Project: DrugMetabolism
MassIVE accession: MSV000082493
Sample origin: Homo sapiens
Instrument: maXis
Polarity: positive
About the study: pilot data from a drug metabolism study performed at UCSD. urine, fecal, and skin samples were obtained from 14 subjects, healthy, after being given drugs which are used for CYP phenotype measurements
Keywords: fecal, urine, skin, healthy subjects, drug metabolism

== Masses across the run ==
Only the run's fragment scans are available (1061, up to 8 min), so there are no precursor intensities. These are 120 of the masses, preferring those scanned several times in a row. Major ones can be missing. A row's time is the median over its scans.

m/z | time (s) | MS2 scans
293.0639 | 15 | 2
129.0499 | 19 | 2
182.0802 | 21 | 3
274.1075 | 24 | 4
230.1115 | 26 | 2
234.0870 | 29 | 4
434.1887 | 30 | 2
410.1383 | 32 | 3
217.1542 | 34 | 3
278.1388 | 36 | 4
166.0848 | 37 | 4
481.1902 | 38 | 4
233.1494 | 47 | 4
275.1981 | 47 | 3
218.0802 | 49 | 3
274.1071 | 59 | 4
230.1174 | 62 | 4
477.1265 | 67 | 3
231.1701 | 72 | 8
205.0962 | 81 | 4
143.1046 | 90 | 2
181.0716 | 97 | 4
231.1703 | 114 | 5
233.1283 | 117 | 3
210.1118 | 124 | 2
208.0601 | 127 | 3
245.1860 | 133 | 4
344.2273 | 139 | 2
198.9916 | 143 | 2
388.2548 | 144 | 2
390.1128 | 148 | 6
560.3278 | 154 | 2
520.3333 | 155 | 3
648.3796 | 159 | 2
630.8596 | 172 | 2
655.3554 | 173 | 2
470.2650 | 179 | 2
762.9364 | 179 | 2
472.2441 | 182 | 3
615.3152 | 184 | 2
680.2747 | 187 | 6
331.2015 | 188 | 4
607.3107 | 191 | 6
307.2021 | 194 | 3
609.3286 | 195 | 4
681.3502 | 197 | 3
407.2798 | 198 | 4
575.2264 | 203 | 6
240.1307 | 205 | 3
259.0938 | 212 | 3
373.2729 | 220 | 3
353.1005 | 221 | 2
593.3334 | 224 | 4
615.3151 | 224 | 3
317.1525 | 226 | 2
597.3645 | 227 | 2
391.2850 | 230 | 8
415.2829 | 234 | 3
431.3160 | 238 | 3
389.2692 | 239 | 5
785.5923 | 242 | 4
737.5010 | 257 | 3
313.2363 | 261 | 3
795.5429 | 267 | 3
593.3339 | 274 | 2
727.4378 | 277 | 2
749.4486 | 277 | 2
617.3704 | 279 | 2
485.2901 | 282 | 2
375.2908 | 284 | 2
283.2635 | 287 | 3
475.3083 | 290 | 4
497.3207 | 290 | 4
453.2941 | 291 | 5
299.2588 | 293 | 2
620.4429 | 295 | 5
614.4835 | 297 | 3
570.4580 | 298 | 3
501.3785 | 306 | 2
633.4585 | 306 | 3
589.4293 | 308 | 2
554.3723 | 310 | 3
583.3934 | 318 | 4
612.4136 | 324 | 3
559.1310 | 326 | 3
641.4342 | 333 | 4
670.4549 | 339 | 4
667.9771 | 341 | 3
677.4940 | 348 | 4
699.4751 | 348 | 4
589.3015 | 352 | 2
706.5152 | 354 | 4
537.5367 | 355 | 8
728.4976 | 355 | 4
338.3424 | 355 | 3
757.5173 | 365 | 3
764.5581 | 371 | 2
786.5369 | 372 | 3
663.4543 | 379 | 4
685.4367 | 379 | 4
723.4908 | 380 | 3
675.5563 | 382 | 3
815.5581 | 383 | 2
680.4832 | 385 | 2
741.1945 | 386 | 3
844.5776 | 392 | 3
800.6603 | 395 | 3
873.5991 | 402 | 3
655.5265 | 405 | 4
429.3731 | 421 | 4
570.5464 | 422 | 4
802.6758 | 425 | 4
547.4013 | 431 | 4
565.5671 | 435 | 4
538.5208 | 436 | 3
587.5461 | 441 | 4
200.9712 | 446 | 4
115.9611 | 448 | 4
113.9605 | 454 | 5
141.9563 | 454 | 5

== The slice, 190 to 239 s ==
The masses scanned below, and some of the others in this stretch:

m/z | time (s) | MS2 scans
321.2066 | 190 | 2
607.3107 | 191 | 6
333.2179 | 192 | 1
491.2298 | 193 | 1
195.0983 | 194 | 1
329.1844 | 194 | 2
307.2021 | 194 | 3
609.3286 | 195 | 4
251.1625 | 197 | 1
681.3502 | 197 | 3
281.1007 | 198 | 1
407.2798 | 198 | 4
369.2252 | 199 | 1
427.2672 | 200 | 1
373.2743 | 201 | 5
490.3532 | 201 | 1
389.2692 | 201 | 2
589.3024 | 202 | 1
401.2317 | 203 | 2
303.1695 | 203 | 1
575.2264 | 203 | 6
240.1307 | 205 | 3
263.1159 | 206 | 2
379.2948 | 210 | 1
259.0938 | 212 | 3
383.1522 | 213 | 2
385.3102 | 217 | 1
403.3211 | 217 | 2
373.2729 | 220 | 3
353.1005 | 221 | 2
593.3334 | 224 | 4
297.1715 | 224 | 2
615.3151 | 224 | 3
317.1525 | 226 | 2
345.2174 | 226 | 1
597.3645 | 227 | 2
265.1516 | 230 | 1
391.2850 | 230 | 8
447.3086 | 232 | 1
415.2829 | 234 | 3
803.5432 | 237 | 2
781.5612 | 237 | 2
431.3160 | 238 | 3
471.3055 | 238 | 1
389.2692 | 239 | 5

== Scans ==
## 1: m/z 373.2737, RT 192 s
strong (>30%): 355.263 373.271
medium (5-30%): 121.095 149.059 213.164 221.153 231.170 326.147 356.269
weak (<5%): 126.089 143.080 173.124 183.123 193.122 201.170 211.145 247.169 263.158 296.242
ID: C24H37O3+; most likely C24H36O3 as [M+H]+. No structure assigned. Class: Steroids and steroid derivatives.
Peak formulas, by exact mass:
149.059 C9H9O2+
193.122 C12H17O2+
211.145 C16H19+
213.164 C16H21+
221.153 C14H21O2+
247.169 C16H23O2+
355.263 C24H35O2+ (loss of H2O)
373.271 precursor

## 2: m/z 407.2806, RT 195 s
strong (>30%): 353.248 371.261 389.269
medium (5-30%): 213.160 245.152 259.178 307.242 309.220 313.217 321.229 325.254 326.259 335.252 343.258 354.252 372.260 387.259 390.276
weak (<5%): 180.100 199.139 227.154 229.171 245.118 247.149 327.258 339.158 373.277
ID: C24H39O5+; most likely C24H38O5 as [M+H]+. No structure assigned. Class: Steroids and steroid derivatives.
Peak formulas, by exact mass:
245.152 C16H21O2+
307.242 C23H31+
309.220 C22H29O+
313.217 C21H29O2+
325.254 C23H33O+
343.258 C23H35O2+ (loss of CH2O2 + H2O)
353.248 C24H33O2+ (loss of 3 H2O)
389.269 C24H37O4+ (loss of H2O)

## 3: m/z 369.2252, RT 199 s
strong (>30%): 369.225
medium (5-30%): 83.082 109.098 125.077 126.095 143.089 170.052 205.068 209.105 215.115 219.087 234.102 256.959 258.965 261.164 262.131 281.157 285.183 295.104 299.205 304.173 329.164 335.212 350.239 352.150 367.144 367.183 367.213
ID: Tentative composition C20H33O6+. This ion alone may not settle the call.

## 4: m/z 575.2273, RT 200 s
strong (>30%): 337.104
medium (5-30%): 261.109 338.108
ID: Tentative composition C31H36NaO9+.

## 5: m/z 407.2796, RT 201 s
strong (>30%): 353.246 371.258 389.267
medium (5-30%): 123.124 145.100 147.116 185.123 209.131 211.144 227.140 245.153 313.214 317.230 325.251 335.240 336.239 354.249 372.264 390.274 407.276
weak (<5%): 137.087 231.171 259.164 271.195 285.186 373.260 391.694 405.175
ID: [M+H]+ of C24H38O5; probably 3-alpha-7-beta-12-keto, CC(CCC(=O)O)C1CCC2C3C(O)CC4CC(O)CCC4(C)C3CC(=O)C12C or a near isomer. Class: Steroids and steroid derivatives.
Ranked candidates for C24H38O5 [M+H]+:
3-alpha-7-beta-12-keto, CC(CCC(=O)O)C1CCC2C3C(O)CC4CC(O)CCC4(C)C3CC(=O)C12C, p=0.24
CC(CCC(=O)O)C1CCC2C3C(=O)CC4CC(O)CCC4(C)C3C(O)CC12C, p=0.09
3alpha,12beta-Dihydroxy-11-oxo-5beta-cholan-24-oic Acid, CC(CCC(=O)O)C1CCC2C3CCC4CC(O)CCC4(C)C3C(=O)C(O)C12C, p=0.08
CC(CCC(=O)O)C1CC(=O)C2C3CCC4CC(O)CCC4(C)C3CC(O)C12C, p=0.03
not listed, p=0.56
Peak formulas, by exact mass:
145.100 C11H13+
147.116 C11H15+
209.131 C16H17+
231.171 C16H23O+
245.153 C16H21O2+
313.214 C21H29O2+
317.230 C17H33O5+ (loss of C7H6)
325.251 C23H33O+
353.246 C24H33O2+ (loss of 3 H2O)
371.258 C24H35O3+ (loss of 2 H2O)
389.267 C24H37O4+ (loss of H2O)
407.276 precursor

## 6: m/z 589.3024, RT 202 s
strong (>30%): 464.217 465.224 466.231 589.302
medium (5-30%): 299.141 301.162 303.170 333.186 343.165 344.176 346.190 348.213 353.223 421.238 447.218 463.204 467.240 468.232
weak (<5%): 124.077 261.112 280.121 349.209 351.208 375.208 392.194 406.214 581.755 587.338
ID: C33H41N4O6+; most likely C33H40N4O6 as [M+H]+. No structure assigned. Class: Tetrapyrroles and derivatives.
Ranked candidates for C33H40N4O6 [M+H]+:
CC=C1C(=CC2=NC(=Cc3[nH]c(CC4NC(=O)C(CC)=C4C)c(C)c3CCC(=O)O)C(CCC(=O)O)=C2C)NC(=O)C1C (in silico), p=0.12
not listed, p=0.88
Peak formulas, by exact mass:
299.141 C22H19O+
333.186 C23H25O2+
344.176 C22H22N3O+
346.190 C22H24N3O+
392.194 C23H26N3O3+
463.204 C30H27N2O3+
465.224 C28H33O6+
468.232 C27H34NO6+
589.302 precursor

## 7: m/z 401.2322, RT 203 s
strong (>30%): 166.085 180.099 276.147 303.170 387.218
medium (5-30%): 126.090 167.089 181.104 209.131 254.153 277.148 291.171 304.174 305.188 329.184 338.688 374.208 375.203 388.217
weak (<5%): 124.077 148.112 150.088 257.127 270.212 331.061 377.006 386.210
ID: Ranked ion formulas (unconfirmed): C25H29N4O+, score 0.12. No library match.

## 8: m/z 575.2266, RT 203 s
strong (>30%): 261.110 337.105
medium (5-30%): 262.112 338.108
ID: Tentative composition C31H36NaO9+.

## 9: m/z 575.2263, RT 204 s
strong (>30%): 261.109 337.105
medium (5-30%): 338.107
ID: Tentative composition C31H36NaO9+.

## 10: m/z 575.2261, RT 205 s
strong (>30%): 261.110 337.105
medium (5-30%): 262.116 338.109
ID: Tentative composition C31H36NaO9+.

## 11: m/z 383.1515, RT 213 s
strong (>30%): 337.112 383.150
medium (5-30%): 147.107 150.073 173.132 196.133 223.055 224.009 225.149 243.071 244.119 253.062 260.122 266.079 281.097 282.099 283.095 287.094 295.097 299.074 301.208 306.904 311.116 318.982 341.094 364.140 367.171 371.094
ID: C22H24ClN2O2+; most likely C22H23ClN2O2 as [M+H]+. No structure assigned.

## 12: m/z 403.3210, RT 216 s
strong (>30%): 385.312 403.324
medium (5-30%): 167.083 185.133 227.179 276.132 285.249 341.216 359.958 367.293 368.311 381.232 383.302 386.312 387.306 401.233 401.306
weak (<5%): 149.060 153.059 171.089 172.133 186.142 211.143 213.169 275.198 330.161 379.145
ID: C26H43O3+; most likely C26H42O3 as [M+H]+. No structure assigned.
Peak formulas, by exact mass:
149.060 C9H9O2+
185.133 C14H17+
227.179 C17H23+
275.198 C18H27O2+
385.312 C26H41O2+ (loss of H2O)

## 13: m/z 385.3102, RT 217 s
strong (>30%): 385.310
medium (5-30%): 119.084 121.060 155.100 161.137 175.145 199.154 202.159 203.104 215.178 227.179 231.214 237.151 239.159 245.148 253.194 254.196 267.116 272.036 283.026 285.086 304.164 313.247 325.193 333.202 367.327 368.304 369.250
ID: Tentative composition C26H41O2+. This ion alone may not settle the call.

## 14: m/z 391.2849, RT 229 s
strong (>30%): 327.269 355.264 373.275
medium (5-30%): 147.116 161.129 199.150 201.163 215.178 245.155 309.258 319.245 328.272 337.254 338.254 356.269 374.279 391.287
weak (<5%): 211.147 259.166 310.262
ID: [M+H]+ of C24H38O4. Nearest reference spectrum 12-Ketolithocholic acid, CC(CCC(=O)O)C1CCC2C3CCC4CC(O)CCC4(C)C3CC(=O)C12C; the fit is partial, so an isomer is as likely. Belongs to Steroids and steroid derivatives.
Peak formulas, by exact mass:
201.163 C15H21+
215.178 C16H23+
259.166 C17H23O2+
309.258 C23H33+
327.269 C23H35O+ (loss of CH2O2 + H2O)
337.254 C24H33O+ (loss of 3 H2O)
355.264 C24H35O2+ (loss of 2 H2O)
373.275 C24H37O3+ (loss of H2O)
391.287 precursor

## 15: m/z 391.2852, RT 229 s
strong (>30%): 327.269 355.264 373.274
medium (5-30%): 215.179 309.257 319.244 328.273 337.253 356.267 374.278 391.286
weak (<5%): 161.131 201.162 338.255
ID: Level 3: C24H38O4 | [M+H]+ | 12-Ketolithocholic acid or isomer | CC(CCC(=O)O)C1CCC2C3CCC4CC(O)CCC4(C)C3CC(=O)C12C Ambiguous: 3a,7k-chenodeoxy-cholic-acid (CC(CCC(=O)O)C1CCC2C3C(=O)CC4CC(O)CCC4(C)C3CCC12C) fits too. (Lipids and lipid-like molecules > Steroids and steroid derivatives).
Peak formulas, by exact mass:
161.131 C12H17+
201.162 C15H21+
215.179 C16H23+
309.257 C23H33+
327.269 C23H35O+ (loss of CH2O2 + H2O)
337.253 C24H33O+ (loss of 3 H2O)
355.264 C24H35O2+ (loss of 2 H2O)
373.274 C24H37O3+ (loss of H2O)
391.286 precursor

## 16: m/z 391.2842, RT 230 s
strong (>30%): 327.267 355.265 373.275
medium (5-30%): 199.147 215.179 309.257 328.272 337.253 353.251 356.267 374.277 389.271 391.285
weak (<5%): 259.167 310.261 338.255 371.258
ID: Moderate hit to 12-Ketolithocholic acid, CC(CCC(=O)O)C1CCC2C3CCC4CC(O)CCC4(C)C3CC(=O)C12C; C24H38O4 as [M+H]+. The formula is firmer than the structure. Could also be 3a,7k-chenodeoxy-cholic-acid (CC(CCC(=O)O)C1CCC2C3C(=O)CC4CC(O)CCC4(C)C3CCC12C). (Lipids and lipid-like molecules > Steroids and steroid derivatives).
Peak formulas, by exact mass:
199.147 C15H19+
215.179 C16H23+
259.167 C17H23O2+
309.257 C23H33+
327.267 C23H35O+ (loss of CH2O2 + H2O)
337.253 C24H33O+ (loss of 3 H2O)
355.265 C24H35O2+ (loss of 2 H2O)
373.275 C24H37O3+ (loss of H2O)
391.285 precursor

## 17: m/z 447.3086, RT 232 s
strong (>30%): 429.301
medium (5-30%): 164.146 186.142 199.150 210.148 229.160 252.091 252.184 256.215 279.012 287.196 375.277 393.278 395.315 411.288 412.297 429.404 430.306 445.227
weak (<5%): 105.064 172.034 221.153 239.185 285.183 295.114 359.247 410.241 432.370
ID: Tentative composition C27H43O5+. A better scan would help confirm this.
Peak formulas, by exact mass:
221.153 C14H21O2+
229.160 C16H21O+
285.183 C19H25O2+
393.278 C27H37O2+ (loss of 3 H2O)
411.288 C27H39O3+ (loss of 2 H2O)
429.301 C27H41O4+ (loss of H2O)

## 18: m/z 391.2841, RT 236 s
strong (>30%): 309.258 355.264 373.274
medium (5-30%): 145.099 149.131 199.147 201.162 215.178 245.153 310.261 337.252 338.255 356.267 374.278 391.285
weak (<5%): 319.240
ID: [M+H]+, C24H38O4, CC(CCC(=O)O)C1CCC2C3CCC4CC(O)CCC4(C)C3CC(=O)C12C, 12-Ketolithocholic acid [level 2]. Belongs to Lipids and lipid-like molecules / Steroids and steroid derivatives.
Peak formulas, by exact mass:
149.131 C11H17+
199.147 C15H19+
201.162 C15H21+
215.178 C16H23+
245.153 C16H21O2+
309.258 C23H33+
319.240 C24H31+
337.252 C24H33O+ (loss of 3 H2O)
355.264 C24H35O2+ (loss of 2 H2O)
373.274 C24H37O3+ (loss of H2O)
391.285 precursor

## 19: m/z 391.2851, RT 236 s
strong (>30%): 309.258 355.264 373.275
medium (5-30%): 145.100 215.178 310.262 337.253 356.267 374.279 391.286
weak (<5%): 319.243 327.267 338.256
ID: C24H38O4, seen as [M+H]+. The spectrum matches 12-Ketolithocholic acid, CC(CCC(=O)O)C1CCC2C3CCC4CC(O)CCC4(C)C3CC(=O)C12C (MSI level 2). Class: Lipids and lipid-like molecules / Steroids and steroid derivatives.
Peak formulas, by exact mass:
145.100 C11H13+
215.178 C16H23+
309.258 C23H33+
319.243 C24H31+
327.267 C23H35O+ (loss of CH2O2 + H2O)
337.253 C24H33O+ (loss of 3 H2O)
355.264 C24H35O2+ (loss of 2 H2O)
373.275 C24H37O3+ (loss of H2O)
391.286 precursor

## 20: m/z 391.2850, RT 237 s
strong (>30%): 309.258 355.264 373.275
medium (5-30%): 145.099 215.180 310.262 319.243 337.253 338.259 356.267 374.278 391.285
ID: 12-Ketolithocholic acid, C24H38O4, [M+H]+, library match (level 2). SMILES CC(CCC(=O)O)C1CCC2C3CCC4CC(O)CCC4(C)C3CC(=O)C12C Isomers are not excluded. Class: Lipids and lipid-like molecules / Steroids and steroid derivatives.
Peak formulas, by exact mass:
145.099 C11H13+
215.180 C16H23+
309.258 C23H33+
319.243 C24H31+
337.253 C24H33O+ (loss of 3 H2O)
355.264 C24H35O2+ (loss of 2 H2O)
373.275 C24H37O3+ (loss of H2O)
391.285 precursor

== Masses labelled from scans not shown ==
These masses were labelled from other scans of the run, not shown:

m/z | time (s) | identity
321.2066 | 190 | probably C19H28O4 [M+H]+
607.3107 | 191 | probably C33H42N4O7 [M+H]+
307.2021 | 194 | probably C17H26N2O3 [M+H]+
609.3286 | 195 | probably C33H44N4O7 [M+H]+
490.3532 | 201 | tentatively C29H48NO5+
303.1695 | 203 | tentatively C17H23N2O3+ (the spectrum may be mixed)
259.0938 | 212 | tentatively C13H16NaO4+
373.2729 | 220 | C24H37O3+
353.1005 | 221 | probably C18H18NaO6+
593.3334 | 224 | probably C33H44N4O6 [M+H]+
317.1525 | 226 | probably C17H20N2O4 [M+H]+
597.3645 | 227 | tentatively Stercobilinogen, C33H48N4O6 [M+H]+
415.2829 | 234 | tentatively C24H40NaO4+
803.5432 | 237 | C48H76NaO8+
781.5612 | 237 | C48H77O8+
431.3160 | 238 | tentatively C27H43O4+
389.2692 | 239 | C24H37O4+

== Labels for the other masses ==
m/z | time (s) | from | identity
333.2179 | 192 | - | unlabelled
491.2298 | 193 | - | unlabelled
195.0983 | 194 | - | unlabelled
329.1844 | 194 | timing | probably [M+Na]+ of the molecule that gives 307.2021 (C17H26N2O3)
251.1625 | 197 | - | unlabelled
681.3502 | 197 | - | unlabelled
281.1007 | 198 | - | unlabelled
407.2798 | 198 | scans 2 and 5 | likely 3-alpha-7-beta-12-keto or an isomer, C24H38O5 [M+H]+
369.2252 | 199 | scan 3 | tentatively C20H33O6+
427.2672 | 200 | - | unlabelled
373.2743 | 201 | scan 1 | probably C24H36O3 [M+H]+
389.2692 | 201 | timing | probably [M+H-H2O]+ of the molecule that gives 407.2798 (likely 3-alpha-7-beta-12-keto or an isomer)
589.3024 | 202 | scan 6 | probably C33H40N4O6 [M+H]+
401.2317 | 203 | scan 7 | unlabelled
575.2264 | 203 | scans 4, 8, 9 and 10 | tentatively C31H36NaO9+
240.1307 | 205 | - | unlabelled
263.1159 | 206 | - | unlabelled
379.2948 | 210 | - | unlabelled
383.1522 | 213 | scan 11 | probably C22H23ClN2O2 [M+H]+
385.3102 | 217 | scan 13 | tentatively C26H41O2+
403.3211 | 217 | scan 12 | probably C26H42O3 [M+H]+
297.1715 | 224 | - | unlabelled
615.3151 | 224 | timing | probably [M+Na]+ of the molecule that gives 593.3334 (C33H44N4O6)
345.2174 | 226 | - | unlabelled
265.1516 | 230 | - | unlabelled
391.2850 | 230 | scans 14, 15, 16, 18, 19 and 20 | putatively 12-Ketolithocholic acid, C24H38O4 [M+H]+
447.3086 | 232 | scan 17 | tentatively C27H43O5+
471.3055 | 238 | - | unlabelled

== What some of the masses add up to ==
- At 194 s, 2 masses probably come from one molecule, C17H26N2O3: 307.2021 [M+H]+ and 329.1844 [M+Na]+.
- At 198 s, 2 masses probably come from one molecule, likely 3-alpha-7-beta-12-keto or an isomer (C24H38O5): 407.2798 [M+H]+ and 389.2692 [M+H-H2O]+.
- At 224 s, 2 masses probably come from one molecule, C33H44N4O6: 593.3334 [M+H]+ and 615.3151 [M+Na]+.